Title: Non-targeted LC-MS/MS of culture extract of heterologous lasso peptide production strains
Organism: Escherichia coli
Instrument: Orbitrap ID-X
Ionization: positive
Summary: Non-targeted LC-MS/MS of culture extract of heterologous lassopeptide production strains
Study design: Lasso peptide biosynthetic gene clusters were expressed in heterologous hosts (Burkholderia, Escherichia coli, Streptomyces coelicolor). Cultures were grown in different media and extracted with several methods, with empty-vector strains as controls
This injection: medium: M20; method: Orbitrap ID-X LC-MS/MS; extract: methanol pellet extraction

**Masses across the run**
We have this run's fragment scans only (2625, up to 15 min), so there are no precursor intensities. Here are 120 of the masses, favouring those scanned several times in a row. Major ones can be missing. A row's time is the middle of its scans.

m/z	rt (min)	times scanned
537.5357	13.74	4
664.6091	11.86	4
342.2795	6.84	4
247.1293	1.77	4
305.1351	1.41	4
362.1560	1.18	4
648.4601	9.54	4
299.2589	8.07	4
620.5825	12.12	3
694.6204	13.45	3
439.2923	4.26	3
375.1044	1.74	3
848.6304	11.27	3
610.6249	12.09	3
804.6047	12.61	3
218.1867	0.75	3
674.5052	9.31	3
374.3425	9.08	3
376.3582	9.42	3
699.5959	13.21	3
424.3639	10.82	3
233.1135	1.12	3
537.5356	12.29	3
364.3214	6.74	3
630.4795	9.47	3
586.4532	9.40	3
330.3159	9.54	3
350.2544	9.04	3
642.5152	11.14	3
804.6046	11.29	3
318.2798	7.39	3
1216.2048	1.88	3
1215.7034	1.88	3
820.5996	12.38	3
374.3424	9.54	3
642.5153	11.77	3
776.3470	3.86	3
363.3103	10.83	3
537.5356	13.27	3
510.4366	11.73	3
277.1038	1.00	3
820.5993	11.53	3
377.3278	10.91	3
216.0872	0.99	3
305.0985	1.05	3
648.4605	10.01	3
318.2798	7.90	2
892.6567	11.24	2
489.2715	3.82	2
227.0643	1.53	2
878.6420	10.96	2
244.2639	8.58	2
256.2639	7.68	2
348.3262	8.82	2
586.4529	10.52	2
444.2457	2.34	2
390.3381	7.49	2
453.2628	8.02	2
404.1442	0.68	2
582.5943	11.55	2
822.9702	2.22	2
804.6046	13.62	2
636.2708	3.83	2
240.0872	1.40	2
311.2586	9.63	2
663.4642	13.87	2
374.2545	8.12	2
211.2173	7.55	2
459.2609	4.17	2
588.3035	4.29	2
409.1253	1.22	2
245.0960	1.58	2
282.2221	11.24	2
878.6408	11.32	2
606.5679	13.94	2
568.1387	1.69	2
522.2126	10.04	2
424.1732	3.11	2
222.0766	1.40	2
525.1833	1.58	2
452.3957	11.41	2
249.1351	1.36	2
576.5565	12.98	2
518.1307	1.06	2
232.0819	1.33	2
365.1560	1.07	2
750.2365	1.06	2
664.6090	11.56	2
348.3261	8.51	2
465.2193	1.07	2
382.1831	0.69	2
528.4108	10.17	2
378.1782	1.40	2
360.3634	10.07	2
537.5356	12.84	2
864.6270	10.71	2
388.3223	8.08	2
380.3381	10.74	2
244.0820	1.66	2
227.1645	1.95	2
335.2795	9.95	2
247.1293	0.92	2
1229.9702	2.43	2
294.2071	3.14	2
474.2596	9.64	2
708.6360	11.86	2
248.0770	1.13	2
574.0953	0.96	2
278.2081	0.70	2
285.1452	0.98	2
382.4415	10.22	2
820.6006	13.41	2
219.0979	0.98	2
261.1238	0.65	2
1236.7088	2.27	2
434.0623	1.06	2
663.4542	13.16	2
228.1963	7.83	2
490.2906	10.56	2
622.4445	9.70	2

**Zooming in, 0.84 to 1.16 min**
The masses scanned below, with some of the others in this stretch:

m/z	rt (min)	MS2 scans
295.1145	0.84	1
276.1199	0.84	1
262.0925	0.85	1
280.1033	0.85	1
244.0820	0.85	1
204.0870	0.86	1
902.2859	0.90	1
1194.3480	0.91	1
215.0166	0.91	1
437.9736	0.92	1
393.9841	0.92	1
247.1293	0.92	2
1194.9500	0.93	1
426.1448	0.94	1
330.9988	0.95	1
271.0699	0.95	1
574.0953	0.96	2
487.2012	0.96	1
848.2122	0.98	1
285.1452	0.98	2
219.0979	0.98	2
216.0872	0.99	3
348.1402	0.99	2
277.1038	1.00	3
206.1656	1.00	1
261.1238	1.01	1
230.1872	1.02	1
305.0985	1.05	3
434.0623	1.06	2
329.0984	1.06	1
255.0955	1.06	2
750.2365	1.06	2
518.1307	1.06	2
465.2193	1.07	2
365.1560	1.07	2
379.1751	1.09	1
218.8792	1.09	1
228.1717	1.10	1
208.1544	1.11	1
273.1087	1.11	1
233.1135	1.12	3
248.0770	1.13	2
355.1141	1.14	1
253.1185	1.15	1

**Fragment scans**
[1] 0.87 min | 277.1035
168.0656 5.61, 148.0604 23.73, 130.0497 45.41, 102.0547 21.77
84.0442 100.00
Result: [M+H]+ of .gamma.-Glutamyl-L-glutamic Acid (C10H16N2O7); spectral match. NC(CCC(=O)NC(CCC(=O)O)C(=O)O)C(=O)O.
Fragment ions:
84.0442: C4H6NO+
102.0547: C4H8NO2+ from *CCC(N)C(=O)O
130.0497: C5H8NO3+ from *C(=O)CCC(N)C(=O)O
148.0604: C5H10NO4+ from *NC(CCC(=O)O)C(=O)O
168.0656: C8H10NO3+

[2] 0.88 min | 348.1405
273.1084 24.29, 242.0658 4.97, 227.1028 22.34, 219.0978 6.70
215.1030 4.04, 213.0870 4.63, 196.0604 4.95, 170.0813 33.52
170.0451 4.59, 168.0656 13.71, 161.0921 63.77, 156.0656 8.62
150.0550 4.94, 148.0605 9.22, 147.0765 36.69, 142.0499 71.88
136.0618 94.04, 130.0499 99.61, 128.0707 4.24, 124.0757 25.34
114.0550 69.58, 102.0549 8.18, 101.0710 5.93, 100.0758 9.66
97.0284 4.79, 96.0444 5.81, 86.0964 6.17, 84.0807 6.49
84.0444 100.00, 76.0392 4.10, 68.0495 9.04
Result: Losses from the precursor: C2H5NO2 to 273.1084. Low-mass fragments fit 170.0813 C8H12NO3+, 168.0656 C8H10NO3+, 161.0921 C6H13N2O3+, 156.0656 C7H10NO3+, 148.0605 C5H10NO4+, 147.0765 C5H11N2O3+, 142.0499 C6H8NO3+, 136.0618 C5H6N5+, 130.0499 C5H8NO3+, 124.0757 C7H10NO+, 114.0550 C5H8NO2+, 102.0549 C4H8NO2+, 101.0710 C4H9N2O+, 100.0758 C5H10NO+, 96.0444 C5H6NO+, 86.0964 C5H12N+, 84.0807 C5H10N+, 84.0444 C4H6NO+, 68.0495 C4H6N+. Formula: undetermined. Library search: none.

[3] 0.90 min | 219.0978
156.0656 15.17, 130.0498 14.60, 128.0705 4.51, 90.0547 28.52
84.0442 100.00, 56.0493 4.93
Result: Neutral formula C8H14N2O5 ([M+H]+); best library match Gamma-Glutamylalanine, SMILES CC(NC(=O)CCC(N)C(=O)O)C(=O)O.
Fragment ions:
56.0493: C3H6N+
84.0442: C4H6NO+
90.0547: C3H8NO2+
128.0705: C6H10NO2+ (C2H5NO3 lost)
130.0498: C5H8NO3+ (C3H7NO2 lost)
156.0656: C7H10NO3+ (CH5NO2 lost)

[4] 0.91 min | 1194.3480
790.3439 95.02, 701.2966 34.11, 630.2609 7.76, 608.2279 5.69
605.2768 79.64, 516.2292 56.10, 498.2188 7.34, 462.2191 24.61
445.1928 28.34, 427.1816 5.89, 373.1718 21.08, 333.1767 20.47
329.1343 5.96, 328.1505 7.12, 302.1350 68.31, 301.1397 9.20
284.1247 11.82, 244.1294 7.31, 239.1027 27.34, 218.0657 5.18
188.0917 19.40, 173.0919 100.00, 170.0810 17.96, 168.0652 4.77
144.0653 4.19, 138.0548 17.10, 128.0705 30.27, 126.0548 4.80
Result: [M+H]+ of C41H65N9O28P2; a weak lead is CC(=O)NC1C(OP(=O)(O)OP(=O)(O)OCC2OC(n3ccc(=O)[nH]c3=O)C(O)C2O)OC(CO)C(O)C1OC(C)C(=O)NC(C)C(=O)NC(CCC(=O)NC(CCCC(N)C(=O)O)C(=O)NC(C)C(=O)NC(C)C(=O)O)C(=O)O or something close to it.
Fragment ions:
126.0548: C6H8NO2+
128.0705: C6H10NO2+
138.0548: C7H8NO2+
144.0653: C6H10NO3+
170.0810: C8H12NO3+
173.0919: C7H13N2O3+
188.0917: C8H14NO4+
239.1027: C11H15N2O4+
Ranked candidates for C41H65N9O28P2 [M+H]+:
CC(=O)NC1C(OP(=O)(O)OP(=O)(O)OCC2OC(n3ccc(=O)[nH]c3=O)C(O)C2O)OC(CO)C(O)C1OC(C)C(=O)NC(C)C(=O)NC(CCC(=O)NC(CCCC(N)C(=O)O)C(=O)NC(C)C(=O)NC(C)C(=O)O)C(=O)O 0.41
CC(=O)NC1C(OP(=O)(O)OP(=O)(O)OCC2OC(n3ccc(=O)[nH]c3=O)C(O)C2O)OC(CO)C(O)C1OC(C)C(=O)NC(C)C(=O)NC(CCC(=O)O)C(=O)NC(CCCC(N)C(=O)O)C(=O)NC(C)C(=O)NC(C)C(=O)O 0.07
CC(=O)NC1C(OP(=O)(O)OP(=O)(O)OCC2OC(n3ccc(=O)[nH]c3=O)C(O)C2O)OC(CO)C(O)C1OC(C)C(=O)NC(C)C(=O)NC(CCC(=O)NC(CCCC(N)C(=O)NC(C)C(=O)NC(C)C(=O)O)C(=O)O)C(=O)O 0.03
none of these 0.49

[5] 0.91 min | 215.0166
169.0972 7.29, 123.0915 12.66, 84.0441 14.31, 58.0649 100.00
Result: Formula: undetermined. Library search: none.

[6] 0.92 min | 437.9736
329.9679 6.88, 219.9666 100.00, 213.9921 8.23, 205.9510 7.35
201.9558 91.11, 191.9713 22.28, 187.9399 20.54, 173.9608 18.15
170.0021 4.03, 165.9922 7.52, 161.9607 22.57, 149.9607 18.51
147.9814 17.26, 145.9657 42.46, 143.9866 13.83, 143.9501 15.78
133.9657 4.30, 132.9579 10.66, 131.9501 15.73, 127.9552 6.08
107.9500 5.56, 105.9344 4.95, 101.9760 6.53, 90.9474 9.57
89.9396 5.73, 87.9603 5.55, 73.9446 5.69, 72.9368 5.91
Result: Reads as inorganic or metal-containing ion.

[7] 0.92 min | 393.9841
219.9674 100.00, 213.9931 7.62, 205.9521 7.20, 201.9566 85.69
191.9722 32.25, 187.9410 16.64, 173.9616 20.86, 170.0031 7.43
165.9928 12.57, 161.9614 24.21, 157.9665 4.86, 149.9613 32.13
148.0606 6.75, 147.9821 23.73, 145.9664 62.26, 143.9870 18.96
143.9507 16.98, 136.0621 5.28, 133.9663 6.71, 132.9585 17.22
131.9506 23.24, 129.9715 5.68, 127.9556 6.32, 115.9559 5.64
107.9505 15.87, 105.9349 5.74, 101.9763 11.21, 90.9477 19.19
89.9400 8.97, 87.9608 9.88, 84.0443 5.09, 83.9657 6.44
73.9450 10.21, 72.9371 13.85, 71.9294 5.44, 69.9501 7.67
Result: Reads as inorganic or metal-containing ion.

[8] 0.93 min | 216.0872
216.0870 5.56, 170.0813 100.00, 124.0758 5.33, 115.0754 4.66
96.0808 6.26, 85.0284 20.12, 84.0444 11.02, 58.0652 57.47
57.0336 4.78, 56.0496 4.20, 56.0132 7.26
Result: The ion is C9H14NO5+.
Fragment ions:
56.0132: C2H2NO+
56.0496: C3H6N+
57.0336: C3H5O+
58.0652: C3H8N+
84.0444: C4H6NO+
85.0284: C4H5O2+
96.0808: C6H10N+
115.0754: C6H11O2+
124.0758: C7H10NO+ (C2H4O4 lost)
170.0813: C8H12NO3+ (CH2O2 lost)
216.0870: precursor

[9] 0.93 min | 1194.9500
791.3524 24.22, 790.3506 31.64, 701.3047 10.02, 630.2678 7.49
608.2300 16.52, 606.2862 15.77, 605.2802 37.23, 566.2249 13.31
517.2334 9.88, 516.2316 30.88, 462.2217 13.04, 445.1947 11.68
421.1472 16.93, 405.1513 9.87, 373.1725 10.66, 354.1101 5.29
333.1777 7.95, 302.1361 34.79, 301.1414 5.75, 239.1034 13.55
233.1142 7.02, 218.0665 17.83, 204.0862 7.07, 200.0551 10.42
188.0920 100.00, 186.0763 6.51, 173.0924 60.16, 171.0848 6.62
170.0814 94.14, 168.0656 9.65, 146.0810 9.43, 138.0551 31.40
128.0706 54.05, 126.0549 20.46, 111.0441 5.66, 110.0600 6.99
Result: Low-mass fragments fit 173.0924 C7H13N2O3+, 170.0814 C8H12NO3+, 168.0656 C8H10NO3+, 146.0810 C6H12NO3+, 138.0551 C7H8NO2+, 128.0706 C6H10NO2+, 126.0549 C6H8NO2+, 111.0441 C6H7O2+, 110.0600 C6H8NO+. Formula: undetermined. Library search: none.

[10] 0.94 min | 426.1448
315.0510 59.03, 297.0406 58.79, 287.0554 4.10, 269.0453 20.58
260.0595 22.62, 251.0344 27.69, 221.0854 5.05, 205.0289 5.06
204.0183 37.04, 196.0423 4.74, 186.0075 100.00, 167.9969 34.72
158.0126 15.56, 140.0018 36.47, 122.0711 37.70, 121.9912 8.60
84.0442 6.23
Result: Low-mass fragments fit 122.0711 C6H8N3+, 84.0442 C4H6NO+. Formula candidates: C17H24N5O6S+, score 0.39. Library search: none.

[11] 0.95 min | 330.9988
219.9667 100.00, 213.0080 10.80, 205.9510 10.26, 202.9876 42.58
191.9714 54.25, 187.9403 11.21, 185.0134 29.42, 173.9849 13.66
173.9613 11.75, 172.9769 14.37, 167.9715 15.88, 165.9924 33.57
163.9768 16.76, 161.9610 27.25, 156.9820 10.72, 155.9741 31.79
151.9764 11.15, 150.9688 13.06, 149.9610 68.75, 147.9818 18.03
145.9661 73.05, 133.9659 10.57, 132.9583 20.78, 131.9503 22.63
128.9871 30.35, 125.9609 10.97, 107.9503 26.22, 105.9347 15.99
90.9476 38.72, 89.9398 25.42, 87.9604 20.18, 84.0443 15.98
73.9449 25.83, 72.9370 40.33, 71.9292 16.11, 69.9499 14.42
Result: Reads as inorganic or metal-containing ion.

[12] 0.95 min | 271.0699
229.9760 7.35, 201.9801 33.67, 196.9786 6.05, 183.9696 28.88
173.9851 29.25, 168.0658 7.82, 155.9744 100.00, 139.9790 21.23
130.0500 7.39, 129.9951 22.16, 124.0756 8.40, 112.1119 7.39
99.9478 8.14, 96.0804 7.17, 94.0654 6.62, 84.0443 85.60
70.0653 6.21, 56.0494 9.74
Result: The ion is C9H16KN2O5+. Another ion of the same compound would help confirm this. Some main peaks are unassigned, so the spectrum may be mixed.

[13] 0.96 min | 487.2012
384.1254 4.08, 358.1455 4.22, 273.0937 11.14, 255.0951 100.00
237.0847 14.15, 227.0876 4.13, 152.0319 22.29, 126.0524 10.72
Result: Likely gamma-Glutamyl-2-aminobutyric acid, CCC(NC(=O)CCC(N)C(=O)O)C(=O)O (C9H16N2O5, [2M+Na]+). Class: Carboxylic acids and derivatives. Another ion of the same compound would help confirm this.
Fragment ions:
126.0524: C4H9NNaO2+
152.0319: C5H7NNaO3+
227.0876: C6H15N2O7+
237.0847: C9H14N2NaO4+
255.0951: C9H16N2NaO5+
384.1254: C15H23NNaO9+

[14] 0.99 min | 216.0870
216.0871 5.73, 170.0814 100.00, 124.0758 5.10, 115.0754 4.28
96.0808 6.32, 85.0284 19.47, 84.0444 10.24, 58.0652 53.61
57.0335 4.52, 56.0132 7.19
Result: Comes out with scan 13, and the two masses fit one molecule, C9H16N2O5, as [2M+Na]+ there and [M+H-NH3]+ here. The ion is then C9H14NO5+.
Fragment ions:
56.0132: C2H2NO+
57.0335: C3H5O+
58.0652: C3H8N+
84.0444: C4H6NO+
85.0284: C4H5O2+
96.0808: C6H10N+
115.0754: C6H11O2+
124.0758: C7H10NO+ (C2H4O4 lost)
170.0814: C8H12NO3+ (CH2O2 lost)
216.0871: precursor

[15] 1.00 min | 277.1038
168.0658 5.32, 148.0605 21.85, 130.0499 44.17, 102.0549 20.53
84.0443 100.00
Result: Level 2: .gamma.-Glutamyl-L-glutamic Acid | C10H16N2O7 | [M+H]+ | C(N)(CCC(=O)NC(CCC(=O)O)C(=O)O)C(=O)O.
Fragment ions:
84.0443: C4H6NO+
102.0549: C4H8NO2+ from *CCC(N)C(=O)O
130.0499: C5H8NO3+ from *C(=O)CCC(N)C(=O)O
148.0605: C5H10NO4+ from *NC(CCC(=O)O)C(=O)O
168.0658: C8H10NO3+

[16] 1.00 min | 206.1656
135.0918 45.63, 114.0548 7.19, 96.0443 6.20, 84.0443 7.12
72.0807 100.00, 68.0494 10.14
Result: Likely formula C12H19N3 ([M+H]+, ion C12H20N3+).
Fragment ions:
68.0494: C4H6N+
72.0807: C4H10N+
135.0918: C8H11N2+ (C4H9N lost)

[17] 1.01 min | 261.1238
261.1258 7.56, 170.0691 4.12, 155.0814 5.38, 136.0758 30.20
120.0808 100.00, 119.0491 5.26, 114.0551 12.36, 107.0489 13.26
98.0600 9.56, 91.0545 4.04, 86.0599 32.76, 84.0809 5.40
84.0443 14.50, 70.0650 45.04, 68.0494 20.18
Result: The ion is C14H17N2O3+.
Fragment ions:
68.0494: C4H6N+
70.0650: C4H8N+
84.0443: C4H6NO+
84.0809: C5H10N+
86.0599: C4H8NO+
91.0545: C7H7+
98.0600: C5H8NO+
107.0489: C7H7O+
114.0551: C5H8NO2+
119.0491: C8H7O+
120.0808: C8H10N+
136.0758: C8H10NO+
155.0814: C7H11N2O2+
261.1258: precursor

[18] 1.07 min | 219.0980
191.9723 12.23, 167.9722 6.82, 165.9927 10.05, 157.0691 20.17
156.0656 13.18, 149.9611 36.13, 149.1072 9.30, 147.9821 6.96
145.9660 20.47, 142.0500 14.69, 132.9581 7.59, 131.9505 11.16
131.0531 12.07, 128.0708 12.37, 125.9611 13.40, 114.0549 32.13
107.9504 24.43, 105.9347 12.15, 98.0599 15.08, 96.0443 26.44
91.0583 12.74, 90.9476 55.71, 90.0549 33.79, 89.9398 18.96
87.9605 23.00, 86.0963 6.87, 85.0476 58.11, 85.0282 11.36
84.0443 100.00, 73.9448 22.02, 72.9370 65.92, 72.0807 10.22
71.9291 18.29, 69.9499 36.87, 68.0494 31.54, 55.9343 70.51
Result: Likely formula C8H14N2O5 ([M+H]+, ion C8H15N2O5+). Some main peaks are unassigned, so the spectrum may be mixed.

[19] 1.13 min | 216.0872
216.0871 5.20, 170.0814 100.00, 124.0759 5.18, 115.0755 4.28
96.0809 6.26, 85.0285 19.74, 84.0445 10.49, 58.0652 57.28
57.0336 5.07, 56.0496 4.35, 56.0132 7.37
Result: Elutes with scan 13, and the two masses fit one molecule, C9H16N2O5, as [2M+Na]+ there and [M+H-NH3]+ here. The ion is then C9H14NO5+.
Fragment ions:
56.0132: C2H2NO+
56.0496: C3H6N+
57.0336: C3H5O+
58.0652: C3H8N+
84.0445: C4H6NO+
85.0285: C4H5O2+
96.0809: C6H10N+
115.0755: C6H11O2+
124.0759: C7H10NO+ (C2H4O4 lost)
170.0814: C8H12NO3+ (CH2O2 lost)
216.0871: precursor

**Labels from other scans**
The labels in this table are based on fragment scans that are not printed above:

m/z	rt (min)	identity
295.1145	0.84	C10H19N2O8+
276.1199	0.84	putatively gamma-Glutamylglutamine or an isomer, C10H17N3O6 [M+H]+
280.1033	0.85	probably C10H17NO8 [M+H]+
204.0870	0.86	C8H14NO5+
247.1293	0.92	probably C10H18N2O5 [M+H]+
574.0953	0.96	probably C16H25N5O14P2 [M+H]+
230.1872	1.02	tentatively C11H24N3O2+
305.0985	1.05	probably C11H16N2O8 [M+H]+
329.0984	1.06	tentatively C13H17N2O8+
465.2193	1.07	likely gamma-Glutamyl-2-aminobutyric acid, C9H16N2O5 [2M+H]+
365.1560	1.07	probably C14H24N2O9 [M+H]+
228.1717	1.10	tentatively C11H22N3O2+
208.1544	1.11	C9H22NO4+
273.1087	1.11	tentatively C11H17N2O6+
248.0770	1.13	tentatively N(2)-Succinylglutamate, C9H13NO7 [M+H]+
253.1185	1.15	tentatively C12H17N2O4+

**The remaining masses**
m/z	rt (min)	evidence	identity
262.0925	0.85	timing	probably [M+H-H2O]+ of the molecule that gives 280.1033 (C10H17NO8)
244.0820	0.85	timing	probably [M+H-2H2O]+ of the molecule that gives 280.1033 (C10H17NO8)
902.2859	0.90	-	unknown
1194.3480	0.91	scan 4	tentatively CC(=O)NC1C(OP(=O)(O)OP(=O)(O)OCC2OC(n3ccc(=O)[nH]c3=O)C(O)C2O)OC(CO)C(O)C1OC(C)C(=O)NC(C)C(=O)NC(CCC(=O)NC(CCCC(N)C(=O)O)C(=O)NC(C)C(=O)NC(C)C(=O)O)C(=O)O or an isomer, C41H65N9O28P2 [M+H]+
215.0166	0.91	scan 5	unknown
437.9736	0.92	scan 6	probably an inorganic or metal-containing ion
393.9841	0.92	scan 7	probably an inorganic or metal-containing ion
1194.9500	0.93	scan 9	unknown
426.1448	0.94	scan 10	unknown
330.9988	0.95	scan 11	probably an inorganic or metal-containing ion
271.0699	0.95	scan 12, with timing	probably [M+K]+ of the molecule that gives 487.2012 (likely gamma-Glutamyl-2-aminobutyric acid)
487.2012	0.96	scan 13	likely gamma-Glutamyl-2-aminobutyric acid, C9H16N2O5 [2M+Na]+
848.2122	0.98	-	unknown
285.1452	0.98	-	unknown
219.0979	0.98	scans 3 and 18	putatively Gamma-Glutamylalanine, C8H14N2O5 [M+H]+
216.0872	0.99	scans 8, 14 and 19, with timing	probably [M+H-NH3]+ of the molecule that gives 487.2012 (likely gamma-Glutamyl-2-aminobutyric acid)
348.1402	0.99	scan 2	unknown
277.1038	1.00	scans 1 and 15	putatively .gamma.-Glutamyl-L-glutamic Acid, C10H16N2O7 [M+H]+
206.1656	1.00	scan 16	probably C12H19N3 [M+H]+
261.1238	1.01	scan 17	C14H17N2O3+
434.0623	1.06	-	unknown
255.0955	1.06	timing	probably [M+Na]+ of the molecule that gives 465.2193 (likely gamma-Glutamyl-2-aminobutyric acid)
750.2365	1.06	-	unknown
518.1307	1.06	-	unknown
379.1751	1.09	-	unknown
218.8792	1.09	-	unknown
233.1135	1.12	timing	probably [M+H]+ of the molecule that gives 465.2193 (likely gamma-Glutamyl-2-aminobutyric acid)
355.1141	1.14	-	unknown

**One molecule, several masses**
- At 0.85 min, 3 masses probably come from one molecule, C10H17NO8: 280.1033 [M+H]+, 262.0925 [M+H-H2O]+ and 244.0820 [M+H-2H2O]+.
- At 0.96 min, 3 masses probably come from one molecule, likely gamma-Glutamyl-2-aminobutyric acid (C9H16N2O5): 487.2012 [2M+Na]+, 271.0699 [M+K]+ and 216.0872 [M+H-NH3]+.
- At 1.07 min, 3 masses probably come from one molecule, likely gamma-Glutamyl-2-aminobutyric acid (C9H16N2O5): 465.2193 [2M+H]+, 233.1135 [M+H]+ and 255.0955 [M+Na]+.